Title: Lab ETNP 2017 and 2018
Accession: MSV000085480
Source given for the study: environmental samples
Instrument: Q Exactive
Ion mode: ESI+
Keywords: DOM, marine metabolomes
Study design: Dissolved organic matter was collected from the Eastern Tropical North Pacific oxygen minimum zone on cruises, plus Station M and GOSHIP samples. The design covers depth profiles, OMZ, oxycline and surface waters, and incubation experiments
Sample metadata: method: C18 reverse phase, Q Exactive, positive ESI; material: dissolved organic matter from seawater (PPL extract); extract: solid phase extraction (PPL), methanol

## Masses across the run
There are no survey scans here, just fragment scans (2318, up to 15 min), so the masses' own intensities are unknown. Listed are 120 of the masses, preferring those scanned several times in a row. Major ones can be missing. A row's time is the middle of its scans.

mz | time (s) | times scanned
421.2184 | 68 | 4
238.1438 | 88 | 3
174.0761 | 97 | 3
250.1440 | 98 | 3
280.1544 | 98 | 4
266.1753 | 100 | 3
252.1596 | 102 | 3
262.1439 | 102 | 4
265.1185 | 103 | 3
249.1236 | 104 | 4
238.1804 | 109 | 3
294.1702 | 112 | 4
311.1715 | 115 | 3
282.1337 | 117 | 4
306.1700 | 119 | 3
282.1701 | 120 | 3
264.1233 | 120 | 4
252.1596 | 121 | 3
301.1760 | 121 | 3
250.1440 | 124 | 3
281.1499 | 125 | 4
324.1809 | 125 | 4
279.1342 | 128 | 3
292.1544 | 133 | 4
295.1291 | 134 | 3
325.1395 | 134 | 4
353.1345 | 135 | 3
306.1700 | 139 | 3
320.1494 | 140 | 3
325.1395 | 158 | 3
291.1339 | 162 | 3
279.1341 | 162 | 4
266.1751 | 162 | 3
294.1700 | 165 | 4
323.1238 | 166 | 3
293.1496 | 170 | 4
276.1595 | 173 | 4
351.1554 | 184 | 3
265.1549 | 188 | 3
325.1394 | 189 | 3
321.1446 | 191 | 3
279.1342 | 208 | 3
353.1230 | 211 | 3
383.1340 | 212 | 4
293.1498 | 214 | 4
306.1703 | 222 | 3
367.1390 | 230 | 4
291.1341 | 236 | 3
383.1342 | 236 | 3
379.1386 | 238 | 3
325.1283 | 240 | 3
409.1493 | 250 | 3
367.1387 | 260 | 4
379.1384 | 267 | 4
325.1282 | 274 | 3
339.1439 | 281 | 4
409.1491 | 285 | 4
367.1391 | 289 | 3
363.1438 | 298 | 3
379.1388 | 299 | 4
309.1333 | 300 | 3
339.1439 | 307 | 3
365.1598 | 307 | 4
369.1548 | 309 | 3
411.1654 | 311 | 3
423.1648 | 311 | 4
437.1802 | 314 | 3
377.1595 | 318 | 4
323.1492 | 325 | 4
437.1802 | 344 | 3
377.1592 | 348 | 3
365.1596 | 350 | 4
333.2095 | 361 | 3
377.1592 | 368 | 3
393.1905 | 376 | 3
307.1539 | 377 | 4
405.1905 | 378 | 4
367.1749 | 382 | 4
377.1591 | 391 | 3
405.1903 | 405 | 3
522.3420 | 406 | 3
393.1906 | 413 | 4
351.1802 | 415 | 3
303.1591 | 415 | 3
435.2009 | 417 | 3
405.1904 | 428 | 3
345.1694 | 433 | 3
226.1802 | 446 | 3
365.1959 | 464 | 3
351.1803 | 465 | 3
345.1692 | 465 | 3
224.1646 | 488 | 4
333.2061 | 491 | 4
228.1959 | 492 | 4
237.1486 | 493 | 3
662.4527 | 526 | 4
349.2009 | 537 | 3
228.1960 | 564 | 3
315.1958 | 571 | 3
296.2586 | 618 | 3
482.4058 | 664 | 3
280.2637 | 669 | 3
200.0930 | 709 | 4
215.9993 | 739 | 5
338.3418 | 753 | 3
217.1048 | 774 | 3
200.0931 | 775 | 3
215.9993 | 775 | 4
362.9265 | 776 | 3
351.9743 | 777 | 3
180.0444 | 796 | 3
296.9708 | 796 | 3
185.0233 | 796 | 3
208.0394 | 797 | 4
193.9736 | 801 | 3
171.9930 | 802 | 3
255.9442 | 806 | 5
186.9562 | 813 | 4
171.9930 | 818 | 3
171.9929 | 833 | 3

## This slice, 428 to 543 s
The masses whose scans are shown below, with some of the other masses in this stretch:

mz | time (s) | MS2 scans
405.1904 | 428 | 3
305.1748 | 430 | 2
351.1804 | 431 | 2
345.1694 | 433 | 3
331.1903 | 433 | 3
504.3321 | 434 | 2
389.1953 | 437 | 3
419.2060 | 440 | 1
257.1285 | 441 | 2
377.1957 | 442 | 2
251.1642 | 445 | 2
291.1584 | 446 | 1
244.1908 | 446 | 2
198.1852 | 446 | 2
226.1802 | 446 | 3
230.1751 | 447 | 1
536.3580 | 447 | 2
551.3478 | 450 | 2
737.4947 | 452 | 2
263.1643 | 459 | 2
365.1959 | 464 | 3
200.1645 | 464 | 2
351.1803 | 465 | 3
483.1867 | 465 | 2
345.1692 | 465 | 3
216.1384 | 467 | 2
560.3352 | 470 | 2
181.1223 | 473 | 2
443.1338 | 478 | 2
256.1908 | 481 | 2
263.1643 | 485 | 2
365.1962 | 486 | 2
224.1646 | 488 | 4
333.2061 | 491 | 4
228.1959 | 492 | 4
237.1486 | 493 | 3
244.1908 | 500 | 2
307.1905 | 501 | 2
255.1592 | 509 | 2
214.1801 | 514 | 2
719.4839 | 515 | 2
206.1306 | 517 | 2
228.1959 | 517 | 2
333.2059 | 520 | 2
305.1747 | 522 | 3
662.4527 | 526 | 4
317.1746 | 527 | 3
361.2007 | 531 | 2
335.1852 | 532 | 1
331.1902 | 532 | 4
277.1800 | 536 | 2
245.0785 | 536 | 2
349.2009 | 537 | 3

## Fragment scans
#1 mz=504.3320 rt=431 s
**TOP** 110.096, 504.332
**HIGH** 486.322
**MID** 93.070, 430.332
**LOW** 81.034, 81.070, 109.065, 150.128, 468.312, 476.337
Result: The ion is C29H46NO6+.
Assigned peaks: m/z 93.070 C7H9+; m/z 110.096 C7H12N+; m/z 430.332 C27H44NO3+ (loss of C2H2O3); m/z 486.322 C29H44NO5+ (loss of H2O); m/z 504.332 C29H46NO6+ (precursor)

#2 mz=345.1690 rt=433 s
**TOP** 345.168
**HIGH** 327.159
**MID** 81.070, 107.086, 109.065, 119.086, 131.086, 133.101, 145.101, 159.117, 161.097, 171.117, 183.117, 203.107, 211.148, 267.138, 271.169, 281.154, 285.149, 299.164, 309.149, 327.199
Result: The ion is C20H25O5+.
Assigned peaks: m/z 81.070 C6H9+; m/z 107.086 C8H11+; m/z 109.065 C7H9O+; m/z 119.086 C9H11+; m/z 131.086 C10H11+; m/z 133.101 C10H13+; m/z 145.101 C11H13+; m/z 159.117 C12H15+; m/z 161.097 C11H13O+; m/z 171.117 C13H15+; m/z 183.117 C14H15+; m/z 203.107 C13H15O2+; m/z 211.148 C16H19+; m/z 267.138 C18H19O2+ (loss of C2H6O3); m/z 271.169 C18H23O2+ (loss of C2H2O3); m/z 281.154 C19H21O2+ (loss of CH2O2 + H2O); m/z 285.149 C18H21O3+ (loss of C2H4O2); m/z 299.164 C19H23O3+ (loss of CH2O2); m/z 309.149 C20H21O3+ (loss of 2 H2O); m/z 327.159 C20H23O4+ (loss of H2O); m/z 345.168 C20H25O5+ (precursor)

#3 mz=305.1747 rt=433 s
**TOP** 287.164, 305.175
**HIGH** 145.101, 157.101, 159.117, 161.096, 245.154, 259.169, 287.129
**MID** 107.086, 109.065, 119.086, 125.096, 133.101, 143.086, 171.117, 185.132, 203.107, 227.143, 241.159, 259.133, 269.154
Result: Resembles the [M+H]+ spectrum of parthenolide (C=C1C(=O)OC2C1CCC(C)=CCCC1(C)OC21, m/z 249.1485); the precursor differs by +C3H4O. Formula C18H24O4, [M+H]+. The scaffold is a hypothesis.
Assigned peaks: m/z 107.086 C8H11+; m/z 109.065 C7H9O+; m/z 119.086 C9H11+; m/z 125.096 C8H13O+; m/z 133.101 C10H13+; m/z 143.086 C11H11+; m/z 145.101 C11H13+; m/z 157.101 C12H13+; m/z 159.117 C12H15+; m/z 161.096 C11H13O+; m/z 171.117 C13H15+; m/z 185.132 C14H17+; m/z 203.107 C13H15O2+; m/z 227.143 C16H19O+ (loss of C2H6O3); m/z 241.159 C17H21O+ (loss of CH2O2 + H2O); m/z 245.154 C16H21O2+ (loss of C2H4O2); m/z 259.133 C16H19O3+ (loss of C2H6O); m/z 259.169 C17H23O2+ (loss of CH2O2); m/z 269.154 C18H21O2+ (loss of 2 H2O); m/z 287.164 C18H23O3+ (loss of H2O); m/z 305.175 C18H25O4+ (precursor)

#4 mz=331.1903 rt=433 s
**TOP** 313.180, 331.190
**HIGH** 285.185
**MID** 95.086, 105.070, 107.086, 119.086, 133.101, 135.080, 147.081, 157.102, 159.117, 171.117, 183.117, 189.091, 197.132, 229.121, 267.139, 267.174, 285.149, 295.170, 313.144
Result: The ion is C20H27O4+.
Assigned peaks: m/z 95.086 C7H11+; m/z 105.070 C8H9+; m/z 107.086 C8H11+; m/z 119.086 C9H11+; m/z 133.101 C10H13+; m/z 135.080 C9H11O+; m/z 147.081 C10H11O+; m/z 157.102 C12H13+; m/z 159.117 C12H15+; m/z 171.117 C13H15+; m/z 183.117 C14H15+; m/z 189.091 C12H13O2+; m/z 197.132 C15H17+; m/z 267.174 C19H23O+ (loss of CH2O2 + H2O); m/z 285.149 C18H21O3+ (loss of C2H6O); m/z 285.185 C19H25O2+ (loss of CH2O2); m/z 295.170 C20H23O2+ (loss of 2 H2O); m/z 313.180 C20H25O3+ (loss of H2O); m/z 331.190 C20H27O4+ (precursor)

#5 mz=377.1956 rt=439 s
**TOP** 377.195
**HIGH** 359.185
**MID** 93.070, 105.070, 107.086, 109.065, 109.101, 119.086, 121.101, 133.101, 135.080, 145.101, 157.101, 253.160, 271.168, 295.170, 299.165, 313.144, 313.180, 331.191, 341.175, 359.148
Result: The ion is C21H29O6+. Likely class: Prenol lipids.
Assigned peaks: m/z 93.070 C7H9+; m/z 105.070 C8H9+; m/z 107.086 C8H11+; m/z 109.065 C7H9O+; m/z 109.101 C8H13+; m/z 119.086 C9H11+; m/z 121.101 C9H13+; m/z 133.101 C10H13+; m/z 135.080 C9H11O+; m/z 145.101 C11H13+; m/z 157.101 C12H13+; m/z 253.160 C18H21O+; m/z 295.170 C20H23O2+; m/z 299.165 C19H23O3+ (loss of C2H6O3); m/z 313.144 C19H21O4+; m/z 313.180 C20H25O3+ (loss of CH2O2 + H2O); m/z 331.191 C20H27O4+ (loss of CH2O2); m/z 341.175 C21H25O4+ (loss of 2 H2O); m/z 359.185 C21H27O5+ (loss of H2O); m/z 377.195 C21H29O6+ (precursor)

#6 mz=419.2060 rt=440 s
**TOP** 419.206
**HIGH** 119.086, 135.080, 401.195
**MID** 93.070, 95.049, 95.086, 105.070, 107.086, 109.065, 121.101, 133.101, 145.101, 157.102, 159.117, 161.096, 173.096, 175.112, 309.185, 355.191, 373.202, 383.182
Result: C23H31O7+; most likely C23H30O7 as [M+H]+. No structure assigned.
Assigned peaks: m/z 93.070 C7H9+; m/z 95.049 C6H7O+; m/z 95.086 C7H11+; m/z 105.070 C8H9+; m/z 107.086 C8H11+; m/z 109.065 C7H9O+; m/z 119.086 C9H11+; m/z 121.101 C9H13+; m/z 133.101 C10H13+; m/z 135.080 C9H11O+; m/z 145.101 C11H13+; m/z 157.102 C12H13+; m/z 159.117 C12H15+; m/z 161.096 C11H13O+; m/z 173.096 C12H13O+; m/z 175.112 C12H15O+; m/z 309.185 C21H25O2+; m/z 355.191 C22H27O4+ (loss of CH2O2 + H2O); m/z 373.202 C22H29O5+ (loss of CH2O2); m/z 401.195 C23H29O6+ (loss of H2O); m/z 419.206 C23H31O7+ (precursor)

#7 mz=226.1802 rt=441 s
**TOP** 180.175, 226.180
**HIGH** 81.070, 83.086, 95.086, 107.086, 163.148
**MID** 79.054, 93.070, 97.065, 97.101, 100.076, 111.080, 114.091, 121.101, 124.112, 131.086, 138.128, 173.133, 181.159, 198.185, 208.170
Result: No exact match. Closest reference: Brassylic acid, O=C(O)CCCCCCCCCCCC(=O)O ([M+H-H2O]+ 227.1642), shifted by -0.9840 (+HN -O). Ion formula C13H24NO2+. Reads as O replaced by NH (such as acid to amide). The scaffold is a hypothesis.
Assigned peaks: m/z 79.054 C6H7+; m/z 81.070 C6H9+; m/z 83.086 C6H11+; m/z 93.070 C7H9+; m/z 95.086 C7H11+; m/z 97.065 C6H9O+; m/z 97.101 C7H13+; m/z 100.076 C5H10NO+; m/z 107.086 C8H11+; m/z 111.080 C7H11O+; m/z 114.091 C6H12NO+; m/z 121.101 C9H13+; m/z 124.112 C8H14N+; m/z 131.086 C10H11+; m/z 138.128 C9H16N+ (loss of C4H8O2); m/z 163.148 C12H19+ (loss of CH5NO2); m/z 173.133 C13H17+ (loss of 2 H2O + NH3); m/z 180.175 C12H22N+ (loss of CH2O2); m/z 181.159 C12H21O+ (loss of CH3NO); m/z 208.170 C13H22NO+ (loss of H2O); m/z 226.180 C13H24NO2+ (precursor)

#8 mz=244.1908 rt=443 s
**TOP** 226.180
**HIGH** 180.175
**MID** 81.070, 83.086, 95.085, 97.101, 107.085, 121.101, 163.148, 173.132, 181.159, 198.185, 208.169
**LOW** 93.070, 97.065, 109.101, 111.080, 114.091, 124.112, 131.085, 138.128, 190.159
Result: C13H26NO3+; most likely C13H25NO3 as [M+H]+. No structure assigned. Likely class: Fatty Acyls.
Ranked candidates for C13H25NO3 [M+H]+: 0.21 13-amino-13-oxotridecanoic acid, NC(=O)CCCCCCCCCCCC(=O)O (in silico); 0.79 other
Assigned peaks: m/z 81.070 C6H9+; m/z 83.086 C6H11+; m/z 95.085 C7H11+; m/z 97.101 C7H13+; m/z 107.085 C8H11+; m/z 121.101 C9H13+; m/z 163.148 C12H19+; m/z 173.132 C13H17+; m/z 180.175 C12H22N+ (loss of CH2O2 + H2O); m/z 181.159 C12H21O+ (loss of CH5NO2); m/z 198.185 C12H24NO+ (loss of CH2O2); m/z 208.169 C13H22NO+ (loss of 2 H2O); m/z 226.180 C13H24NO2+ (loss of H2O)

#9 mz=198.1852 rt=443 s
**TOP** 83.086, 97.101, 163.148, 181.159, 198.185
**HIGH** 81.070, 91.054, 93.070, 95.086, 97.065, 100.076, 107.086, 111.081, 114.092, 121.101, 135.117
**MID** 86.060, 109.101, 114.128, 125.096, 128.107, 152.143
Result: The ion is C12H24NO+.
Assigned peaks: m/z 81.070 C6H9+; m/z 83.086 C6H11+; m/z 86.060 C4H8NO+; m/z 91.054 C7H7+; m/z 93.070 C7H9+; m/z 95.086 C7H11+; m/z 97.065 C6H9O+; m/z 97.101 C7H13+; m/z 100.076 C5H10NO+ (loss of C7H14); m/z 107.086 C8H11+; m/z 109.101 C8H13+ (loss of C4H11NO); m/z 111.081 C7H11O+ (loss of C5H13N); m/z 114.092 C6H12NO+ (loss of C6H12); m/z 114.128 C7H16N+ (loss of C5H8O); m/z 121.101 C9H13+; m/z 125.096 C8H13O+ (loss of C4H11N); m/z 128.107 C7H14NO+ (loss of C5H10); m/z 135.117 C10H15+; m/z 152.143 C10H18N+ (loss of C2H6O); m/z 163.148 C12H19+ (loss of H2O + NH3); m/z 181.159 C12H21O+ (loss of NH3); m/z 198.185 C12H24NO+ (precursor)

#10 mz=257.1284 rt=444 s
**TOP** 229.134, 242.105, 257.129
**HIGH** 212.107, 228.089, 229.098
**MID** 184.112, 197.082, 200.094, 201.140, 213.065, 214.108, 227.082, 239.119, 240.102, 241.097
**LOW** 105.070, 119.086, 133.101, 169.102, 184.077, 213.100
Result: The ion is C15H17N2O2+.
Assigned peaks: m/z 105.070 C8H9+; m/z 119.086 C9H11+; m/z 133.101 C10H13+; m/z 169.102 C13H13+ (loss of C2H4N2O2); m/z 184.112 C13H14N+ (loss of C2H3NO2); m/z 200.094 C12H12N2O+•; m/z 201.140 C13H17N2+ (loss of C2O2); m/z 212.107 C14H14NO+ (loss of CH3NO); m/z 213.065 C12H9N2O2+ (loss of C3H8); m/z 227.082 C13H11N2O2+ (loss of C2H6); m/z 228.089 C13H12N2O2+•; m/z 229.098 C13H13N2O2+ (loss of C2H4); m/z 229.134 C14H17N2O+ (loss of CO); m/z 239.119 C15H15N2O+ (loss of H2O); m/z 240.102 C15H14NO2+ (loss of NH3); m/z 241.097 C14H13N2O2+ (loss of CH4); m/z 242.105 C14H14N2O2+•; m/z 257.129 C15H17N2O2+ (precursor)

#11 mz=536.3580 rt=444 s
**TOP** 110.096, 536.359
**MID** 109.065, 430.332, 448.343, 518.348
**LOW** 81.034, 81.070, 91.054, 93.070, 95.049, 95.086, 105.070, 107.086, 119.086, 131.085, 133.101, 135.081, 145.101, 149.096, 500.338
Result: The ion is C30H50NO7+.
Assigned peaks: m/z 81.070 C6H9+; m/z 93.070 C7H9+; m/z 109.065 C7H9O+; m/z 110.096 C7H12N+; m/z 430.332 C27H44NO3+; m/z 448.343 C27H46NO4+ (loss of C3H4O3); m/z 500.338 C30H46NO5+ (loss of 2 H2O); m/z 518.348 C30H48NO6+ (loss of H2O); m/z 536.359 C30H50NO7+ (precursor)

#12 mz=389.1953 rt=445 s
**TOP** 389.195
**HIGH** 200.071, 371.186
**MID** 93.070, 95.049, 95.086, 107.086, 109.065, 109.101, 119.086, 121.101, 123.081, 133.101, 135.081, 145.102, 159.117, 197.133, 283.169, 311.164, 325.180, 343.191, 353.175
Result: The ion is C22H29O6+.
Assigned peaks: m/z 93.070 C7H9+; m/z 95.049 C6H7O+; m/z 95.086 C7H11+; m/z 107.086 C8H11+; m/z 109.065 C7H9O+; m/z 109.101 C8H13+; m/z 119.086 C9H11+; m/z 121.101 C9H13+; m/z 123.081 C8H11O+; m/z 133.101 C10H13+; m/z 135.081 C9H11O+; m/z 145.102 C11H13+; m/z 159.117 C12H15+; m/z 197.133 C15H17+; m/z 283.169 C19H23O2+; m/z 311.164 C20H23O3+ (loss of C2H6O3); m/z 325.180 C21H25O3+ (loss of CH2O2 + H2O); m/z 343.191 C21H27O4+ (loss of CH2O2); m/z 353.175 C22H25O4+ (loss of 2 H2O); m/z 371.186 C22H27O5+ (loss of H2O); m/z 389.195 C22H29O6+ (precursor)

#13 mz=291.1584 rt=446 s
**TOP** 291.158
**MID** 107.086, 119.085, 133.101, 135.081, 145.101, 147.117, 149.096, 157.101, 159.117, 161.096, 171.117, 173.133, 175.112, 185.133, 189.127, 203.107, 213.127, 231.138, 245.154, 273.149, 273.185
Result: The ion is C17H23O4+.
Assigned peaks: m/z 107.086 C8H11+; m/z 119.085 C9H11+; m/z 133.101 C10H13+; m/z 135.081 C9H11O+; m/z 145.101 C11H13+; m/z 147.117 C11H15+; m/z 149.096 C10H13O+; m/z 157.101 C12H13+; m/z 159.117 C12H15+; m/z 161.096 C11H13O+; m/z 171.117 C13H15+; m/z 173.133 C13H17+; m/z 175.112 C12H15O+; m/z 185.133 C14H17+; m/z 189.127 C13H17O+; m/z 203.107 C13H15O2+ (loss of C4H8O2); m/z 213.127 C15H17O+ (loss of C2H6O3); m/z 231.138 C15H19O2+ (loss of C2H4O2); m/z 245.154 C16H21O2+ (loss of CH2O2); m/z 273.149 C17H21O3+ (loss of H2O); m/z 291.158 C17H23O4+ (precursor)

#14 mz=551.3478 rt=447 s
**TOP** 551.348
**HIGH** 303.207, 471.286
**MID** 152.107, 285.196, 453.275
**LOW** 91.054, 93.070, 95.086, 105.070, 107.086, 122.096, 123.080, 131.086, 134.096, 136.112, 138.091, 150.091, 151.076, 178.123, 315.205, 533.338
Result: The ion is C33H47N2O5+.
Assigned peaks: m/z 93.070 C7H9+; m/z 95.086 C7H11+; m/z 105.070 C8H9+; m/z 122.096 C8H12N+; m/z 123.080 C8H11O+; m/z 131.086 C10H11+; m/z 134.096 C9H12N+; m/z 136.112 C9H14N+; m/z 138.091 C8H12NO+; m/z 151.076 C9H11O2+; m/z 152.107 C9H14NO+; m/z 285.196 C18H25N2O+; m/z 303.207 C18H27N2O2+; m/z 453.275 C27H37N2O4+ (loss of C6H10O); m/z 471.286 C27H39N2O5+ (loss of C6H8); m/z 533.338 C33H45N2O4+ (loss of H2O); m/z 551.348 C33H47N2O5+ (precursor)

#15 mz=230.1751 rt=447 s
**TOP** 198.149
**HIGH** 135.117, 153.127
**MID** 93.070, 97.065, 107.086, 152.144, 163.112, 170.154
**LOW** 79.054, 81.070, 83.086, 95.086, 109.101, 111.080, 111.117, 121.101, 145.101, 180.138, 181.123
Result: C12H24NO3+; most likely C12H23NO3 as [M+H]+. No structure assigned. Likely class: Fatty Acyls.
Assigned peaks: m/z 81.070 C6H9+; m/z 93.070 C7H9+; m/z 97.065 C6H9O+; m/z 107.086 C8H11+; m/z 135.117 C10H15+; m/z 152.144 C10H18N+ (loss of C2H6O3); m/z 153.127 C10H17O+ (loss of C2H7NO2); m/z 163.112 C11H15O+; m/z 170.154 C10H20NO+ (loss of C2H4O2); m/z 180.138 C11H18NO+; m/z 198.149 C11H20NO2+ (loss of CH4O)

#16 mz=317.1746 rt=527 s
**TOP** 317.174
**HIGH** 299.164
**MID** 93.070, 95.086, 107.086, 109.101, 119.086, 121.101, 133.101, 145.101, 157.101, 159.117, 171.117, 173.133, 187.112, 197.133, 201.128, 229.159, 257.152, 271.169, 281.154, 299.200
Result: The ion is C19H25O4+.
Assigned peaks: m/z 93.070 C7H9+; m/z 95.086 C7H11+; m/z 107.086 C8H11+; m/z 109.101 C8H13+; m/z 119.086 C9H11+; m/z 121.101 C9H13+; m/z 133.101 C10H13+; m/z 145.101 C11H13+; m/z 157.101 C12H13+; m/z 159.117 C12H15+; m/z 171.117 C13H15+; m/z 173.133 C13H17+; m/z 187.112 C13H15O+; m/z 197.133 C15H17+; m/z 201.128 C14H17O+; m/z 229.159 C16H21O+ (loss of C3H4O3); m/z 271.169 C18H23O2+ (loss of CH2O2); m/z 281.154 C19H21O2+ (loss of 2 H2O); m/z 299.164 C19H23O3+ (loss of H2O); m/z 317.174 C19H25O4+ (precursor)

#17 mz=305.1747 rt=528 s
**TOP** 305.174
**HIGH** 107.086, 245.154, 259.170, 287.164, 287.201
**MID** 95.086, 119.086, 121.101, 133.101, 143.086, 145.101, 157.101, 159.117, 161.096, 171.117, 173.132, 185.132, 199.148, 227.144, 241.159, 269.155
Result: The ion is C18H25O4+.
Assigned peaks: m/z 95.086 C7H11+; m/z 107.086 C8H11+; m/z 119.086 C9H11+; m/z 121.101 C9H13+; m/z 133.101 C10H13+; m/z 143.086 C11H11+; m/z 145.101 C11H13+; m/z 157.101 C12H13+; m/z 159.117 C12H15+; m/z 161.096 C11H13O+; m/z 171.117 C13H15+; m/z 173.132 C13H17+; m/z 185.132 C14H17+; m/z 199.148 C15H19+; m/z 227.144 C16H19O+ (loss of C2H6O3); m/z 241.159 C17H21O+ (loss of CH2O2 + H2O); m/z 245.154 C16H21O2+ (loss of C2H4O2); m/z 259.170 C17H23O2+ (loss of CH2O2); m/z 269.155 C18H21O2+ (loss of 2 H2O); m/z 287.164 C18H23O3+ (loss of H2O); m/z 305.174 C18H25O4+ (precursor)

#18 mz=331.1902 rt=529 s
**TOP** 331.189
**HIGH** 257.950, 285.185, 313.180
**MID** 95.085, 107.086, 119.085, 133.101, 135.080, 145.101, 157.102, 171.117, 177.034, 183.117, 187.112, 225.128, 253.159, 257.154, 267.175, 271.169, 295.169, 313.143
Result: The ion is C20H27O4+.
Assigned peaks: m/z 95.085 C7H11+; m/z 107.086 C8H11+; m/z 119.085 C9H11+; m/z 133.101 C10H13+; m/z 135.080 C9H11O+; m/z 145.101 C11H13+; m/z 157.102 C12H13+; m/z 171.117 C13H15+; m/z 183.117 C14H15+; m/z 187.112 C13H15O+; m/z 225.128 C16H17O+; m/z 253.159 C18H21O+ (loss of C2H6O3); m/z 257.154 C17H21O2+ (loss of C3H6O2); m/z 267.175 C19H23O+ (loss of CH2O2 + H2O); m/z 271.169 C18H23O2+ (loss of C2H4O2); m/z 285.185 C19H25O2+ (loss of CH2O2); m/z 295.169 C20H23O2+ (loss of 2 H2O); m/z 313.180 C20H25O3+ (loss of H2O); m/z 331.189 C20H27O4+ (precursor)

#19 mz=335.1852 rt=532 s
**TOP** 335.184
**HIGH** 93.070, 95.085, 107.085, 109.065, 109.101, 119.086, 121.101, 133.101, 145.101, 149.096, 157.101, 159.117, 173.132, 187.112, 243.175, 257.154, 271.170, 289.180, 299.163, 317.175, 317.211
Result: The ion is C19H27O5+.
Assigned peaks: m/z 93.070 C7H9+; m/z 95.085 C7H11+; m/z 107.085 C8H11+; m/z 109.065 C7H9O+; m/z 109.101 C8H13+; m/z 119.086 C9H11+; m/z 121.101 C9H13+; m/z 133.101 C10H13+; m/z 145.101 C11H13+; m/z 149.096 C10H13O+; m/z 157.101 C12H13+; m/z 159.117 C12H15+; m/z 173.132 C13H17+; m/z 187.112 C13H15O+; m/z 243.175 C17H23O+ (loss of C2H4O4); m/z 257.154 C17H21O2+ (loss of C2H6O3); m/z 271.170 C18H23O2+ (loss of CH2O2 + H2O); m/z 289.180 C18H25O3+ (loss of CH2O2); m/z 299.163 C19H23O3+ (loss of 2 H2O); m/z 317.175 C19H25O4+ (loss of H2O); m/z 335.184 C19H27O5+ (precursor)

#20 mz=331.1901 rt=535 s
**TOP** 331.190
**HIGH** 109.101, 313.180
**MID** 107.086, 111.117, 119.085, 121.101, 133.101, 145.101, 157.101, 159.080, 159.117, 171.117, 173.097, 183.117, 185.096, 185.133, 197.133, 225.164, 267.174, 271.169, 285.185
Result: The ion is C20H27O4+.
Assigned peaks: m/z 107.086 C8H11+; m/z 109.101 C8H13+; m/z 111.117 C8H15+; m/z 119.085 C9H11+; m/z 121.101 C9H13+; m/z 133.101 C10H13+; m/z 145.101 C11H13+; m/z 157.101 C12H13+; m/z 159.080 C11H11O+; m/z 159.117 C12H15+; m/z 171.117 C13H15+; m/z 173.097 C12H13O+; m/z 183.117 C14H15+; m/z 185.096 C13H13O+; m/z 185.133 C14H17+; m/z 197.133 C15H17+; m/z 225.164 C17H21+; m/z 267.174 C19H23O+ (loss of CH2O2 + H2O); m/z 271.169 C18H23O2+ (loss of C2H4O2); m/z 285.185 C19H25O2+ (loss of CH2O2); m/z 313.180 C20H25O3+ (loss of H2O); m/z 331.190 C20H27O4+ (precursor)

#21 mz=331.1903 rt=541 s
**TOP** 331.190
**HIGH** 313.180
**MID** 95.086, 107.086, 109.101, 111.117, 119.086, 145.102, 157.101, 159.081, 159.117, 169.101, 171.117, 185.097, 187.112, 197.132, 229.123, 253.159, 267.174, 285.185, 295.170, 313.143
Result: The ion is C20H27O4+.
Assigned peaks: m/z 95.086 C7H11+; m/z 107.086 C8H11+; m/z 109.101 C8H13+; m/z 111.117 C8H15+; m/z 119.086 C9H11+; m/z 145.102 C11H13+; m/z 157.101 C12H13+; m/z 159.081 C11H11O+; m/z 159.117 C12H15+; m/z 169.101 C13H13+; m/z 171.117 C13H15+; m/z 185.097 C13H13O+; m/z 187.112 C13H15O+; m/z 197.132 C15H17+; m/z 229.123 C15H17O2+; m/z 253.159 C18H21O+ (loss of C2H6O3); m/z 267.174 C19H23O+ (loss of CH2O2 + H2O); m/z 285.185 C19H25O2+ (loss of CH2O2); m/z 295.170 C20H23O2+ (loss of 2 H2O); m/z 313.180 C20H25O3+ (loss of H2O); m/z 331.190 C20H27O4+ (precursor)

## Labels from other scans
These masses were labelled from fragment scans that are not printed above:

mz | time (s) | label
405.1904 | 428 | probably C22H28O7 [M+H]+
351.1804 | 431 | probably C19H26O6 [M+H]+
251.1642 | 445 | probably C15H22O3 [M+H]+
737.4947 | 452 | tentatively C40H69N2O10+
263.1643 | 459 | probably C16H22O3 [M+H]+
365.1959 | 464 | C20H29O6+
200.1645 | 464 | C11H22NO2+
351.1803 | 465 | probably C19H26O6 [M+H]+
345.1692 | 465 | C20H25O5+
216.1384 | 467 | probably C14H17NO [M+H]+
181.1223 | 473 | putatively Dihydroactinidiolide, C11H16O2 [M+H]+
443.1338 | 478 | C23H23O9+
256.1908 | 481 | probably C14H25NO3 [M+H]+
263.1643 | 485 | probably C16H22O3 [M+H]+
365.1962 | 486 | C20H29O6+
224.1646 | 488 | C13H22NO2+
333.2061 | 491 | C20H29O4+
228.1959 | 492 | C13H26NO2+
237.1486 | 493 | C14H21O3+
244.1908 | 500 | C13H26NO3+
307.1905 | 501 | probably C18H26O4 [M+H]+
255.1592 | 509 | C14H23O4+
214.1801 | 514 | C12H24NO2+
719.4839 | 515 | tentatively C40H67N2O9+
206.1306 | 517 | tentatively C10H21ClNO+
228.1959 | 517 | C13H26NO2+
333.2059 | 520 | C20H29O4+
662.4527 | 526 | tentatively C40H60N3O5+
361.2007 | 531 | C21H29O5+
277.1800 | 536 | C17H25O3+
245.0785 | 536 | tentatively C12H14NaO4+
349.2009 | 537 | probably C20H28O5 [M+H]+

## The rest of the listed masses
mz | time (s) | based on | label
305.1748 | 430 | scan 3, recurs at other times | probably C18H24O4 [M+H]+ (perhaps background, or a peak's tail)
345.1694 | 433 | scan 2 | C20H25O5+
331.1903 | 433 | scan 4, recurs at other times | C20H27O4+ (perhaps background, or a peak's tail)
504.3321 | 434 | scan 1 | C29H46NO6+
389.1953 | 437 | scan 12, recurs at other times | C22H29O6+ (perhaps background, or a peak's tail)
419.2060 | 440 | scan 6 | probably C23H30O7 [M+H]+
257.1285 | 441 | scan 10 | C15H17N2O2+
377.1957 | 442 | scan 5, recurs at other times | C21H29O6+ (perhaps background, or a peak's tail)
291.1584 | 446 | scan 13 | C17H23O4+
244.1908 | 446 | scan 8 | probably C13H25NO3 [M+H]+
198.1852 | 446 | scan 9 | C12H24NO+
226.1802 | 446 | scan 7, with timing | probably [M+H-H2O]+ of the molecule that gives 244.1908 (C13H25NO3)
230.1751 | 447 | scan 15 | probably C12H23NO3 [M+H]+
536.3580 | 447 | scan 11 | C30H50NO7+
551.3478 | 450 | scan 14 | C33H47N2O5+
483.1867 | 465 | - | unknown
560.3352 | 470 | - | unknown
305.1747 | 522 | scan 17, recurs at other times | C18H25O4+ (perhaps background, or a peak's tail)
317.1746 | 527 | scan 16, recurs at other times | C19H25O4+ (perhaps background, or a peak's tail)
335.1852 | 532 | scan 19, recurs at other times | C19H27O5+ (perhaps background, or a peak's tail)
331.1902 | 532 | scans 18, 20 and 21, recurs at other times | C20H27O4+ (perhaps background, or a peak's tail)

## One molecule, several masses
- At 446 s, 2 masses probably come from one molecule, C13H25NO3: 244.1908 [M+H]+ and 226.1802 [M+H-H2O]+.